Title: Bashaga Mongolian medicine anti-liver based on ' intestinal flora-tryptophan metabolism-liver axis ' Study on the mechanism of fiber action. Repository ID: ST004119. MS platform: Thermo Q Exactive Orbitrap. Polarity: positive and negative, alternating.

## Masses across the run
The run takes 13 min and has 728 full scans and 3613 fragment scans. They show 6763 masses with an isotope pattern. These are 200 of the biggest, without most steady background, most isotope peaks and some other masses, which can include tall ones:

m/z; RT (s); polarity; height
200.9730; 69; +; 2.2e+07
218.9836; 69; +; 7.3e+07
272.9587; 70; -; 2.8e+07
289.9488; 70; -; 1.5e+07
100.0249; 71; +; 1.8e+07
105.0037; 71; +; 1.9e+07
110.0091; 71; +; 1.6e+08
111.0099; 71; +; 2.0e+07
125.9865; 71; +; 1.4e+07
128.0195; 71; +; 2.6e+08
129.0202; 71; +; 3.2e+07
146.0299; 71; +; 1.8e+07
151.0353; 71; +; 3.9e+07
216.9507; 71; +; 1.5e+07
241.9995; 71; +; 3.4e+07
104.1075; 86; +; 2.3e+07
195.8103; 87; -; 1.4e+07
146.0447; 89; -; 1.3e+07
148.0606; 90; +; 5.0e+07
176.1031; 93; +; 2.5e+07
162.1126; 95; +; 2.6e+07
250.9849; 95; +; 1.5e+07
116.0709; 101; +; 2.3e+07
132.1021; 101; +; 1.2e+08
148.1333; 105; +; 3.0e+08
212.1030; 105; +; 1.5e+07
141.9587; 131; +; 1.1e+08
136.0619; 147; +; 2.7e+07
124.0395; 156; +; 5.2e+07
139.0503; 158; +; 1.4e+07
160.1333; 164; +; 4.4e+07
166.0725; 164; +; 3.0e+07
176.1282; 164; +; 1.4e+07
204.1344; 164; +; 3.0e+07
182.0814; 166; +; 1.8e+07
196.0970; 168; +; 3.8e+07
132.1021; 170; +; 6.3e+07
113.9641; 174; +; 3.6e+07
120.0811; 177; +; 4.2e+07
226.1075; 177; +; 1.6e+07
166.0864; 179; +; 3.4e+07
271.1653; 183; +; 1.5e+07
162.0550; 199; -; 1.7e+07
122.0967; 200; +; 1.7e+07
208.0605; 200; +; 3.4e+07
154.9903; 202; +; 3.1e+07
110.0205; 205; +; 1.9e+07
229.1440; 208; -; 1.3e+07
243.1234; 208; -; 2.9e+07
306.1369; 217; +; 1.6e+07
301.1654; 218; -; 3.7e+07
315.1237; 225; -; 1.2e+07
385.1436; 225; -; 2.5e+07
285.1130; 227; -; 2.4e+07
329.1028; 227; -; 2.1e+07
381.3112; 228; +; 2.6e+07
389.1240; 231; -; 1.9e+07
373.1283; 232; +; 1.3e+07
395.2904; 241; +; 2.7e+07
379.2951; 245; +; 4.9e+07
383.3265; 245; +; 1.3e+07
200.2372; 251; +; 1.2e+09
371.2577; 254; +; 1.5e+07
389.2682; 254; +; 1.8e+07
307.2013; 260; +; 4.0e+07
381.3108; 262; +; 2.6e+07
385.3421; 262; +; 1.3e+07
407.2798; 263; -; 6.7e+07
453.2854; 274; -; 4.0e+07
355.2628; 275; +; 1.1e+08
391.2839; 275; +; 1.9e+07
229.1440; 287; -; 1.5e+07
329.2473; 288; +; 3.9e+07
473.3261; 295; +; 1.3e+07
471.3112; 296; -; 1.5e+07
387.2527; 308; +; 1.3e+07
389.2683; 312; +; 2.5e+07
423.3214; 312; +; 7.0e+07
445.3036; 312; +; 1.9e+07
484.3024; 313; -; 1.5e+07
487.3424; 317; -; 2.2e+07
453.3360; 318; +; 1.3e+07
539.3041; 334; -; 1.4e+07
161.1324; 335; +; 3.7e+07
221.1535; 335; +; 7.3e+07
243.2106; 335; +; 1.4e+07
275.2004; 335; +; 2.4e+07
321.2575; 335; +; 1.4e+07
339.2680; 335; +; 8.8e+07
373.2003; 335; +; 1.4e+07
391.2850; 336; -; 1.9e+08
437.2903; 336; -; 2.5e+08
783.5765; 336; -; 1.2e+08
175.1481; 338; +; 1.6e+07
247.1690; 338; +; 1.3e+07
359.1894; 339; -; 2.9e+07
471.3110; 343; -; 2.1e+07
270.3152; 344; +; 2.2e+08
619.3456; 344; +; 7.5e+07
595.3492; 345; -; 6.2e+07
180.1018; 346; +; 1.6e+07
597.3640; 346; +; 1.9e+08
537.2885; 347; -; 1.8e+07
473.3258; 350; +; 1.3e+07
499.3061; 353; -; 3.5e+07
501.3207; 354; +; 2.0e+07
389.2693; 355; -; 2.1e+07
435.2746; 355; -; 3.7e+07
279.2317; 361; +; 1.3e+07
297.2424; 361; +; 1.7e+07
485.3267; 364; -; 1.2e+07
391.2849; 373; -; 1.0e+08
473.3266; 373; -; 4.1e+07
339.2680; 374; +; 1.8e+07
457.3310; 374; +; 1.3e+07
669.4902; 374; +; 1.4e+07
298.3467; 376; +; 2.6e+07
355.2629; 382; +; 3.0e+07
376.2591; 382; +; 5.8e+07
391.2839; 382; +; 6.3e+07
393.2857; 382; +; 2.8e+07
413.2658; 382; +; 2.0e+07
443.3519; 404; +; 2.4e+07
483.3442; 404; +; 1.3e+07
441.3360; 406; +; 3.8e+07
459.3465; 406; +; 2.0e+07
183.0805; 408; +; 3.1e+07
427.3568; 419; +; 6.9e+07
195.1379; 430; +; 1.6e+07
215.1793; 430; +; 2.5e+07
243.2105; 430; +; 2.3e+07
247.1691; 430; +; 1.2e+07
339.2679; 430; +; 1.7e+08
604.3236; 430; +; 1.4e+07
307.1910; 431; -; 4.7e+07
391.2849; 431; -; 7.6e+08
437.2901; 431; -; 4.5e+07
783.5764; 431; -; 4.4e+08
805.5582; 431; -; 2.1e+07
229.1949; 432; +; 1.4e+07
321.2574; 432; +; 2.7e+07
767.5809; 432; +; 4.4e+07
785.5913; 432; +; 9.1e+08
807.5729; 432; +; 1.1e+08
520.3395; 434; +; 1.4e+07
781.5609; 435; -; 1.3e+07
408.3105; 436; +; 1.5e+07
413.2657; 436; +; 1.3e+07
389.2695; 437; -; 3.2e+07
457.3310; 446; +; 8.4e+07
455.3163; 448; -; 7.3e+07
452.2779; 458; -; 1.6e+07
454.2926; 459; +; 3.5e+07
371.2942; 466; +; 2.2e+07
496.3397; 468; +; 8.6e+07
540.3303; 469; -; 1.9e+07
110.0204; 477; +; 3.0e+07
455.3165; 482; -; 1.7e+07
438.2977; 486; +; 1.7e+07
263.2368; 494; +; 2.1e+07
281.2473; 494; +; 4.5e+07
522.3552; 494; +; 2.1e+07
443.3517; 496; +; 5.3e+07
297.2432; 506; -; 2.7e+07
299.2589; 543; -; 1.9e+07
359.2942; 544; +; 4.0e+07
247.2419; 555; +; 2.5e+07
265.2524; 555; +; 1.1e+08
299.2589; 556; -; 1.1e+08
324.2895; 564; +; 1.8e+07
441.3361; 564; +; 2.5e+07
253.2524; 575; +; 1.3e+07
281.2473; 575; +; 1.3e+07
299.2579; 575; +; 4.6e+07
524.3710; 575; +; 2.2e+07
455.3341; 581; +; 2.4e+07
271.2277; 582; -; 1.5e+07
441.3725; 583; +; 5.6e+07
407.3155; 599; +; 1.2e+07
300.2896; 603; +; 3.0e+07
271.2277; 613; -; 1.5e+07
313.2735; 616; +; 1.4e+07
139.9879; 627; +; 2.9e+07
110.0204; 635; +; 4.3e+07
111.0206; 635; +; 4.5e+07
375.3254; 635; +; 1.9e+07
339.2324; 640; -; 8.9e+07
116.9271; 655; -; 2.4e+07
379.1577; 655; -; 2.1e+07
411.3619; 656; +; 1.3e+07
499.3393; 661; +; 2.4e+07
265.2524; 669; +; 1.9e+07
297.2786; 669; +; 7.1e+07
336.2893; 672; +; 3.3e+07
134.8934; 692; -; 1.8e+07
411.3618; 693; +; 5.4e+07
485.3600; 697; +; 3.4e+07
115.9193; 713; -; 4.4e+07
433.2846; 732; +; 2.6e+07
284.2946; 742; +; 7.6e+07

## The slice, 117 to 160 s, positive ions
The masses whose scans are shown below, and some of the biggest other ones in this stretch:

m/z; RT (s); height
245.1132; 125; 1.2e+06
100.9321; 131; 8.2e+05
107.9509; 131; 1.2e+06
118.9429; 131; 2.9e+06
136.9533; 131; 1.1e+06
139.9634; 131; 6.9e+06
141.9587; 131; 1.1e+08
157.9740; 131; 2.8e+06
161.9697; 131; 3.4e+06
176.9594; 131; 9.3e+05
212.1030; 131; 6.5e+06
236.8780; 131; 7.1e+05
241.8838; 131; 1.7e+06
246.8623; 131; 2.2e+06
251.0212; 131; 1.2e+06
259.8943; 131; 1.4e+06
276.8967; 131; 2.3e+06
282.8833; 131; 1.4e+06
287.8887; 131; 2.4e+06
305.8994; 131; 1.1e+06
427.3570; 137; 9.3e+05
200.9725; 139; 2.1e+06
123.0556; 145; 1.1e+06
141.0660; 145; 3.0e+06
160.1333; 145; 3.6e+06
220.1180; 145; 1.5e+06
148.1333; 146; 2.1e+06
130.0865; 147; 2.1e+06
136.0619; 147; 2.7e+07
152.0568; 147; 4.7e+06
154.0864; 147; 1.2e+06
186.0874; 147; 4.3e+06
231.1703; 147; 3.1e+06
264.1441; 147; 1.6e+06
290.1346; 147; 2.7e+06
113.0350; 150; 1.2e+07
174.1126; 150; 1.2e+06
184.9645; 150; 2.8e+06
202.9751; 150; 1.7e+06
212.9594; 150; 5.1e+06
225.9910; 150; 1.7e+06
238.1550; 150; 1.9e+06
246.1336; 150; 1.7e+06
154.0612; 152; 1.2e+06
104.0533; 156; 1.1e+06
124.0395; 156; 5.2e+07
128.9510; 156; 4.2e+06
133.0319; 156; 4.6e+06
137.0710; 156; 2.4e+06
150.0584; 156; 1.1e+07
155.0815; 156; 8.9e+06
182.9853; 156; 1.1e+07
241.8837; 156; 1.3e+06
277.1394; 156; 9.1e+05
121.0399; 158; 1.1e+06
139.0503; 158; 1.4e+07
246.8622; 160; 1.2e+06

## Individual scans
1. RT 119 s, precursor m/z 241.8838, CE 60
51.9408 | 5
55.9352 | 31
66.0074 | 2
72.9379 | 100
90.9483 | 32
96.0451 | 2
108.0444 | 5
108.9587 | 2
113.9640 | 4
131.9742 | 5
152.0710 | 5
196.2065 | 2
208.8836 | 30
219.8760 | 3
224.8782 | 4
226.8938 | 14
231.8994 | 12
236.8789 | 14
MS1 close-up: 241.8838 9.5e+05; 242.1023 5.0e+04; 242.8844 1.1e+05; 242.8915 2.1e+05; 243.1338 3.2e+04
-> Reads as inorganic or metal-containing ion.

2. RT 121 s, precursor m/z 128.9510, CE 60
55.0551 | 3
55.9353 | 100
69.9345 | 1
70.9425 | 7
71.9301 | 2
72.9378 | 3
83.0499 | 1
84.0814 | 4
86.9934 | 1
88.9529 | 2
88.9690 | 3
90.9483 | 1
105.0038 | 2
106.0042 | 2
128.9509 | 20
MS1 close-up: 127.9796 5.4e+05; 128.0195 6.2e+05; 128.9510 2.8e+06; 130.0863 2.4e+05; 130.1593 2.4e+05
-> Reads as inorganic or metal-containing ion.

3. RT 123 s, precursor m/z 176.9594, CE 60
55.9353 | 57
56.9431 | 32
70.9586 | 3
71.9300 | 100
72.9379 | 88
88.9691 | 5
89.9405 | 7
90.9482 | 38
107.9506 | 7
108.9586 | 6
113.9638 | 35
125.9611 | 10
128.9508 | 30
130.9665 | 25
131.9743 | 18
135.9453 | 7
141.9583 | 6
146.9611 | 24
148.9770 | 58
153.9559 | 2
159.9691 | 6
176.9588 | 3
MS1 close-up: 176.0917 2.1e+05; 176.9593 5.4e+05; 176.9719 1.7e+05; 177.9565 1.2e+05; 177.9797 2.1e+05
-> Reads as inorganic or metal-containing ion.

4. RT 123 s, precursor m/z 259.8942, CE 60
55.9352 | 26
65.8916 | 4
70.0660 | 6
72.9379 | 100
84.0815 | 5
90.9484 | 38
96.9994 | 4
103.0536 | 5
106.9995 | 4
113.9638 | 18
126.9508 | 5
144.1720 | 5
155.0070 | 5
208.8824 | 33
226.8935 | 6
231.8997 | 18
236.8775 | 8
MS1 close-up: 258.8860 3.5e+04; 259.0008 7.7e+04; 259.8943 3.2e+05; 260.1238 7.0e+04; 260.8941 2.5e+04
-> Reads as inorganic or metal-containing ion.

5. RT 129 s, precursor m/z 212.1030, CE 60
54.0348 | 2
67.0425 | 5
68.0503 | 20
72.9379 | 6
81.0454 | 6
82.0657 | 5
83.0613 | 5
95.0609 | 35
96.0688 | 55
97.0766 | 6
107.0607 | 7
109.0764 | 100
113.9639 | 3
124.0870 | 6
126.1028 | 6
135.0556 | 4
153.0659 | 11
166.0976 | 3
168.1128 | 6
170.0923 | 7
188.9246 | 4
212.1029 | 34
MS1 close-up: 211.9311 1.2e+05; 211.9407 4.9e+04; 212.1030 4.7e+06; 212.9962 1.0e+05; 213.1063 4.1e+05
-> Likely N-Acetyl-3-methylhistidine, CC(=O)NC(Cc1cncn1C)C(=O)O (C9H13N3O3, [M+H]+). Likely class: Carboxylic acids and derivatives.
Candidates for C9H13N3O3 [M+H]+, with the chance of each:
N-Acetyl-3-methylhistidine, CC(=O)NC(Cc1cncn1C)C(=O)O 0.78
N-Acetyl-1-methyl-histidine, CC(=O)NC(Cc1cn(C)cn1)C(=O)O 0.03
something else 0.19
Peak assignments:
212.1029 C9H14N3O3+ precursor
170.0923 C7H12N3O2+ loss of C2H2O
153.0659 C7H9N2O2+ (piece *C(Cc1cncn1C)C(=O)O)
126.1028 C6H12N3+ loss of C3H2O3
124.0870 C6H10N3+ loss of C3H4O3
109.0764 C6H9N2+
107.0607 C6H7N2+
97.0766 C5H9N2+ (piece *Cc1cncn1C)
95.0609 C5H7N2+ (piece *Cc1cncn1C)
83.0613 C4H7N2+ (piece *c1cncn1C)
82.0657 C5H8N+
81.0454 C4H5N2+ (piece *c1cncn1C)
68.0503 C4H6N+

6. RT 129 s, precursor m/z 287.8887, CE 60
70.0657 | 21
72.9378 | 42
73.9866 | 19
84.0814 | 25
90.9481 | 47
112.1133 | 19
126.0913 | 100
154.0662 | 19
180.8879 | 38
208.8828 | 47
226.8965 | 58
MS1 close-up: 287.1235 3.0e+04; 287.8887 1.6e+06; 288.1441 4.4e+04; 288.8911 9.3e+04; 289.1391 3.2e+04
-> By mass alone: 84.0814 C5H10N+, 70.0657 C4H8N+.

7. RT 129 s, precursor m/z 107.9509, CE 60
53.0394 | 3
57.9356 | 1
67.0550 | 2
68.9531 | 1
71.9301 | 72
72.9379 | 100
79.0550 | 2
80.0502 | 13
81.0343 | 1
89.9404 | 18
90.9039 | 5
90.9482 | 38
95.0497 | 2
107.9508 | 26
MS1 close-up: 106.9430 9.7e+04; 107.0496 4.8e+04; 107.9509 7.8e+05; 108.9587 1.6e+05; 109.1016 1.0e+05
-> Reads as inorganic or metal-containing ion.

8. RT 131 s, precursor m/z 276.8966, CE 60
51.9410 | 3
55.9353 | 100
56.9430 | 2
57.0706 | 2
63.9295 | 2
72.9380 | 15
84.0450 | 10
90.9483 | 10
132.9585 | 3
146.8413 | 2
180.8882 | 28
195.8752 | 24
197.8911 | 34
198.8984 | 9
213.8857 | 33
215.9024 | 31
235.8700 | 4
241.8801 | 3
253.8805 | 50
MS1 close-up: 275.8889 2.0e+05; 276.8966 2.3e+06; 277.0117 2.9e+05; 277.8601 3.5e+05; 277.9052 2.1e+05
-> Reads as inorganic or metal-containing ion.

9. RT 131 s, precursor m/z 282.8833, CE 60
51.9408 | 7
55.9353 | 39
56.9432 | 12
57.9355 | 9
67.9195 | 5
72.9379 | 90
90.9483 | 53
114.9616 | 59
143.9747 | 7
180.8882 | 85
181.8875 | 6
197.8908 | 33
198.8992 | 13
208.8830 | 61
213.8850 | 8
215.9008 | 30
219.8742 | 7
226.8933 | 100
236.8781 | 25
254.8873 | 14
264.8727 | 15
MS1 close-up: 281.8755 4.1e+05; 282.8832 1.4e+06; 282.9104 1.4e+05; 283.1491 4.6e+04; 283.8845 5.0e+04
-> Reads as inorganic or metal-containing ion.

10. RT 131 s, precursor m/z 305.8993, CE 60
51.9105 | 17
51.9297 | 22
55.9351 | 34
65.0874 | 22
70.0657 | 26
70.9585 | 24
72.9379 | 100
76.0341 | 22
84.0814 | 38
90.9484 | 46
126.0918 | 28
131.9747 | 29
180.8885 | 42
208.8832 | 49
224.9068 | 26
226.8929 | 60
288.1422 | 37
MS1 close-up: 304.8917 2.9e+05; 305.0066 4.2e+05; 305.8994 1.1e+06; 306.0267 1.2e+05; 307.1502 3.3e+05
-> Reads as inorganic or metal-containing ion.

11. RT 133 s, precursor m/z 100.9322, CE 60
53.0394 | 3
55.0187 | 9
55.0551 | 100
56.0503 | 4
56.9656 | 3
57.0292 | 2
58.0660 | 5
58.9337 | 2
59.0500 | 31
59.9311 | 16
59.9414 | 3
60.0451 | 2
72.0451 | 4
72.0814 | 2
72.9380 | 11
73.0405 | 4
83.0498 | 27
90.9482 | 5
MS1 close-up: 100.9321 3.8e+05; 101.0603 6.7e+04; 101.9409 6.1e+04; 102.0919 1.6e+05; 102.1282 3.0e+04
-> Losses from the precursor: CO to 72.9380.

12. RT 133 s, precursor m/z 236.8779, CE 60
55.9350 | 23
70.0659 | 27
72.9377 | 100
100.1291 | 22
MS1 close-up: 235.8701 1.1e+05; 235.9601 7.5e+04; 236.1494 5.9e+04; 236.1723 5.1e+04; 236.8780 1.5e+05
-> Reads as inorganic or metal-containing ion.

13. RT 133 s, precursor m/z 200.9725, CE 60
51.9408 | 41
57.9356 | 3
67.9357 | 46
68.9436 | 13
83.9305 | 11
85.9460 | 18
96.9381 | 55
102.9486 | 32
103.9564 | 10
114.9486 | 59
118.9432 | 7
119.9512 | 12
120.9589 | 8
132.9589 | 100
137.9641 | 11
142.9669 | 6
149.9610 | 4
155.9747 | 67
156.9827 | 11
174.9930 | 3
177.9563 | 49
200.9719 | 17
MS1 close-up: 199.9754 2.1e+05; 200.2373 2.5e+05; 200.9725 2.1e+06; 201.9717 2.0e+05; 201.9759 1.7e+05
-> Reads as inorganic or metal-containing ion.

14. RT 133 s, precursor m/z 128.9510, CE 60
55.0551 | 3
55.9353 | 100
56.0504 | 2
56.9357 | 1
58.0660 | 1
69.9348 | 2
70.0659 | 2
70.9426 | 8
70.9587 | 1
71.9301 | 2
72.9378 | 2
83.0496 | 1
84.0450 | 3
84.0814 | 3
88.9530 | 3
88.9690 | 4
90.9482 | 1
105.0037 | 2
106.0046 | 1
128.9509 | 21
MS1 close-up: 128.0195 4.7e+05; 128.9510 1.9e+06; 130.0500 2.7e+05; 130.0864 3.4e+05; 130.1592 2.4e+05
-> Reads as inorganic or metal-containing ion.

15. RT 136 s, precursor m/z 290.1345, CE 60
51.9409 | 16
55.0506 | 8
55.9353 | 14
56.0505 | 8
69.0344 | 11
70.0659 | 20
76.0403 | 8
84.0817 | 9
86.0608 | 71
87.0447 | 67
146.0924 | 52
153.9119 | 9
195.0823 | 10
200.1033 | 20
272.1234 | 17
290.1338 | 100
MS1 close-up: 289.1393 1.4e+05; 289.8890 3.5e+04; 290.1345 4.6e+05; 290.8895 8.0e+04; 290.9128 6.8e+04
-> By mass alone: 87.0447 C4H7O2+, 86.0608 C4H8NO+.

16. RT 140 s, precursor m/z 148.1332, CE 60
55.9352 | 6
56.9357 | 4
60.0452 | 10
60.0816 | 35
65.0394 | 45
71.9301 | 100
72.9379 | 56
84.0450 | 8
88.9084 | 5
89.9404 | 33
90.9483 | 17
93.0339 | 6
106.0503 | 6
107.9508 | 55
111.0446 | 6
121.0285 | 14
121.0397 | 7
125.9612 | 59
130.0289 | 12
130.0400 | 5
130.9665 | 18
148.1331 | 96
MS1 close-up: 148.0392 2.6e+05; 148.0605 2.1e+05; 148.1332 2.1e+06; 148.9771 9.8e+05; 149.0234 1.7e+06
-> Ion formula C7H18NO2+; adduct and structure open. A better scan would help confirm this. Some main peaks are unassigned, so the spectrum may be mixed.

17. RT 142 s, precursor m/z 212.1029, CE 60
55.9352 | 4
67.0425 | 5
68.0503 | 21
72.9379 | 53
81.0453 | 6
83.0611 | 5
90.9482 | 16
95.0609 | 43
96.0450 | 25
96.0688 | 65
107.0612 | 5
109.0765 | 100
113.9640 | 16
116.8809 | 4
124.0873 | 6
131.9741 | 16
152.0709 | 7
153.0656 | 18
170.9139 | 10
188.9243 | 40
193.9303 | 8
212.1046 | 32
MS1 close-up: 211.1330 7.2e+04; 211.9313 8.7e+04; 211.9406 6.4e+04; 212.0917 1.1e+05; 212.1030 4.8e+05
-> Likely N-Acetyl-3-methylhistidine, CC(=O)NC(Cc1cncn1C)C(=O)O (C9H13N3O3, [M+H]+). Likely class: Carboxylic acids and derivatives.
Candidates for C9H13N3O3 [M+H]+, with the chance of each:
N-Acetyl-3-methylhistidine, CC(=O)NC(Cc1cncn1C)C(=O)O 0.82
something else 0.18
Peak assignments:
212.1046 C9H14N3O3+ precursor
153.0656 C7H9N2O2+ (piece *C(Cc1cncn1C)C(=O)O)
152.0709 C8H10NO2+ loss of CH4N2O
124.0873 C6H10N3+ loss of C3H4O3
109.0765 C6H9N2+
107.0612 C6H7N2+
96.0450 C5H6NO+
95.0609 C5H7N2+ (piece *Cc1cncn1C)
83.0611 C4H7N2+ (piece *c1cncn1C)
81.0453 C4H5N2+ (piece *c1cncn1C)
68.0503 C4H6N+

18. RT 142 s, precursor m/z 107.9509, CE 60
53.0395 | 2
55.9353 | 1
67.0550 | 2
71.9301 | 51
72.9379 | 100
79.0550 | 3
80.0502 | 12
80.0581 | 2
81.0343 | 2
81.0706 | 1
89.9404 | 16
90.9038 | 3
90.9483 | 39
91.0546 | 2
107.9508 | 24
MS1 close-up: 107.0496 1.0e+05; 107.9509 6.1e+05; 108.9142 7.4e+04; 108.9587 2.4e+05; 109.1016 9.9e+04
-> Reads as inorganic or metal-containing ion.

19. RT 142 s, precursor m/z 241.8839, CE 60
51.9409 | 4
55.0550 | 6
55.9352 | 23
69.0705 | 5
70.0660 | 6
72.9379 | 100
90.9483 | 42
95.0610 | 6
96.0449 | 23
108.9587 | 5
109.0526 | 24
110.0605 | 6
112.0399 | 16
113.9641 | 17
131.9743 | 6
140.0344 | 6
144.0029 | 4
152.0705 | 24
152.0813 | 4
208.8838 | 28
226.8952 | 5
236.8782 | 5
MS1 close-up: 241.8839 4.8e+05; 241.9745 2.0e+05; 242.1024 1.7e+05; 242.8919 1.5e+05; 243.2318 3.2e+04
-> Reads as inorganic or metal-containing ion. A better scan would help confirm this.

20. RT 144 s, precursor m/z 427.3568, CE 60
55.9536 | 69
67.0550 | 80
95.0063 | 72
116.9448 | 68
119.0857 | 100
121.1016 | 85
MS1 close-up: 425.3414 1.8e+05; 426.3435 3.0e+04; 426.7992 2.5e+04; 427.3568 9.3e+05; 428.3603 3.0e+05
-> Tentative composition C29H47O2+.
Peak assignments:
121.1016 C9H13+
119.0857 C9H11+
67.0550 C5H7+

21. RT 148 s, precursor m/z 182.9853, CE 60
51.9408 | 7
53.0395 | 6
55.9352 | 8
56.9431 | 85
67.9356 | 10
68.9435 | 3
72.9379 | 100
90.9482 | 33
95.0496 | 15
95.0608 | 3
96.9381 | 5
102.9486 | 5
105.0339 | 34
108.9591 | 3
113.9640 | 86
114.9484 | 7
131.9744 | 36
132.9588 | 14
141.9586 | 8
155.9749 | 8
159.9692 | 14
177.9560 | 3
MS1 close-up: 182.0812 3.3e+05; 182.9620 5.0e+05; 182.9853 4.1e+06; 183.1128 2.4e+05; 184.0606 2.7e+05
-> Reads as inorganic or metal-containing ion.

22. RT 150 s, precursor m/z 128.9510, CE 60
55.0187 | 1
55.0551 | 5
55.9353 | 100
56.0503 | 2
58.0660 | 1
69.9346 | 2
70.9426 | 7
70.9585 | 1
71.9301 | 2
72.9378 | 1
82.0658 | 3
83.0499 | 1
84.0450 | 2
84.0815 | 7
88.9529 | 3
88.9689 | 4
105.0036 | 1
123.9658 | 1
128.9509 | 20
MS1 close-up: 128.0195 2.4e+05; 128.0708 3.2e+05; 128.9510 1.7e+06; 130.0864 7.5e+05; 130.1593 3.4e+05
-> Reads as inorganic or metal-containing ion.

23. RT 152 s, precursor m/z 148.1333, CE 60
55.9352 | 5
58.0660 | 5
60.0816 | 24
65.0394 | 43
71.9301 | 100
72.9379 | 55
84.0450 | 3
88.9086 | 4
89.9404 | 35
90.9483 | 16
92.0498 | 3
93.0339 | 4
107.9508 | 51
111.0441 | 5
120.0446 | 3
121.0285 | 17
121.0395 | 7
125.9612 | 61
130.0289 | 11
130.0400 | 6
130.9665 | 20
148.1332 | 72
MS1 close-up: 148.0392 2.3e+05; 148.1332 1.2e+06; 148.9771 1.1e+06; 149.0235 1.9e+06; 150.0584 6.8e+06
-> Tentative composition C7H18NO2+. The call may need more than this one scan. Some main peaks are unassigned, so the spectrum may be mixed.

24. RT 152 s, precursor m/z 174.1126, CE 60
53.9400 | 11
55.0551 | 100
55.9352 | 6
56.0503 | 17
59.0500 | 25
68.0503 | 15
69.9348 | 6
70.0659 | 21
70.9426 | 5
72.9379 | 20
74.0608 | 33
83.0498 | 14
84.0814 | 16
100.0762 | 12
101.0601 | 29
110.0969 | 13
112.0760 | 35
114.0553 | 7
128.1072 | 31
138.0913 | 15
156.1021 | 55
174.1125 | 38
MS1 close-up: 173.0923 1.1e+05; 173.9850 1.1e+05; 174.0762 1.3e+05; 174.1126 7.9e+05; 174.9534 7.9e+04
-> Ion C8H16NO3+, likely [M+H]+ of C8H15NO3; structure open.
Peak assignments:
174.1125 C8H16NO3+ precursor
156.1021 C8H14NO2+ loss of H2O
138.0913 C8H12NO+ loss of 2 H2O
128.1072 C7H14NO+ loss of CH2O2
114.0553 C5H8NO2+ loss of C3H8O
112.0760 C6H10NO+ loss of C2H6O2
110.0969 C7H12N+ loss of CH2O2 + H2O
101.0601 C5H9O2+ loss of C3H7NO
100.0762 C5H10NO+ loss of C3H6O2
84.0814 C5H10N+ loss of C3H6O3
83.0498 C5H7O+ loss of C3H9NO2
74.0608 C3H8NO+
70.0659 C4H8N+
68.0503 C4H6N+
59.0500 C3H7O+
56.0503 C3H6N+
55.0551 C4H7+

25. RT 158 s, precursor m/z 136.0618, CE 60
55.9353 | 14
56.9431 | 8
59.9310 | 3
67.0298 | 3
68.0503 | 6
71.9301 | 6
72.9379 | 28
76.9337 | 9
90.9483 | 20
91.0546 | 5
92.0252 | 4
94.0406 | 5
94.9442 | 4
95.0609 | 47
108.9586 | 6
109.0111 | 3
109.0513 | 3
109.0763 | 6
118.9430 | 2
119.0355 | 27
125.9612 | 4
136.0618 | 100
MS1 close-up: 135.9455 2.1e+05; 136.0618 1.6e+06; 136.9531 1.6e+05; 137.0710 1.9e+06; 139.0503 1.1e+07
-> Ion formula C5H6N5+; adduct and structure open.

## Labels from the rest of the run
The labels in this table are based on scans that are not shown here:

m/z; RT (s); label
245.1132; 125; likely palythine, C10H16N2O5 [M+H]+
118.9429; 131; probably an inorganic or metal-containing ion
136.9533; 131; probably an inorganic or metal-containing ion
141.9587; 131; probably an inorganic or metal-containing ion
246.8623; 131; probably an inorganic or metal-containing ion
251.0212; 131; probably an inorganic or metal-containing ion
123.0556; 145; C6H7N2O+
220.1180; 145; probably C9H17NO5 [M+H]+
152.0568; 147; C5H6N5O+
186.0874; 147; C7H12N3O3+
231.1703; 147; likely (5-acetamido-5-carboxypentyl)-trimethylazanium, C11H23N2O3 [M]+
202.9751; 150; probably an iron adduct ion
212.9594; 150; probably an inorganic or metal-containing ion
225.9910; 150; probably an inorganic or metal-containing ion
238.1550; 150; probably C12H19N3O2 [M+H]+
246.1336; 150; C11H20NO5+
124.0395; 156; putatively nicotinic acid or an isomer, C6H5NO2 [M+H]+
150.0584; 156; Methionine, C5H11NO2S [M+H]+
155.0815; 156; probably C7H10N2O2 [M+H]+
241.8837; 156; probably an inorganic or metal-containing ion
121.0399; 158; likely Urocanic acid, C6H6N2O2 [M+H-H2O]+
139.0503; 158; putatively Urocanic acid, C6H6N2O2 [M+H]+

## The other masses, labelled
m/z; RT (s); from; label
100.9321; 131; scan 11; unassigned
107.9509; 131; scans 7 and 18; probably an inorganic or metal-containing ion
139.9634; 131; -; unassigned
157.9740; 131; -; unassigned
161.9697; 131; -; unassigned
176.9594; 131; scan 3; probably an inorganic or metal-containing ion
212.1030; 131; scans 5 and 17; likely N-Acetyl-3-methylhistidine, C9H13N3O3 [M+H]+
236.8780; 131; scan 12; probably an inorganic or metal-containing ion
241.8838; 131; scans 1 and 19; probably an inorganic or metal-containing ion
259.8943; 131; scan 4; probably an inorganic or metal-containing ion
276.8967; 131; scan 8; probably an inorganic or metal-containing ion
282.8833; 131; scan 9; probably an inorganic or metal-containing ion
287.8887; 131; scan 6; unassigned
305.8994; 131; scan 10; probably an inorganic or metal-containing ion
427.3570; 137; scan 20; tentatively C29H47O2+
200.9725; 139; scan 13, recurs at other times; probably an inorganic or metal-containing ion (perhaps background, or a peak's tail)
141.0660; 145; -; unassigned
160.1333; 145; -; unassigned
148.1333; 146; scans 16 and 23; probably C7H18NO2+ (the spectrum may be mixed)
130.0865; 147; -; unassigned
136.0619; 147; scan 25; probably C5H6N5+
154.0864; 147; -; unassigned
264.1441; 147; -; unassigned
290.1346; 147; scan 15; unassigned
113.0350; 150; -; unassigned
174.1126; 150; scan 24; probably C8H15NO3 [M+H]+
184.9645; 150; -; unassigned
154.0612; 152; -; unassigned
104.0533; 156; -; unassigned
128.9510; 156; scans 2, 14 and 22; probably an inorganic or metal-containing ion
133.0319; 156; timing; probably [M+H-NH3]+ of the molecule that gives 150.0584 (Methionine)
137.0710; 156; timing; probably [M+H-H2O]+ of the molecule that gives 155.0815 (C7H10N2O2)
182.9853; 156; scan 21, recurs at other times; probably an inorganic or metal-containing ion (perhaps background, or a peak's tail)
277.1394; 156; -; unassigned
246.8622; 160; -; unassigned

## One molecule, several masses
- At 156 s, 2 masses probably come from one molecule, Methionine (C5H11NO2S): 150.0584 [M+H]+ and 133.0319 [M+H-NH3]+.
- At 156 s, 2 masses probably come from one molecule, C7H10N2O2: 155.0815 [M+H]+ and 137.0710 [M+H-H2O]+.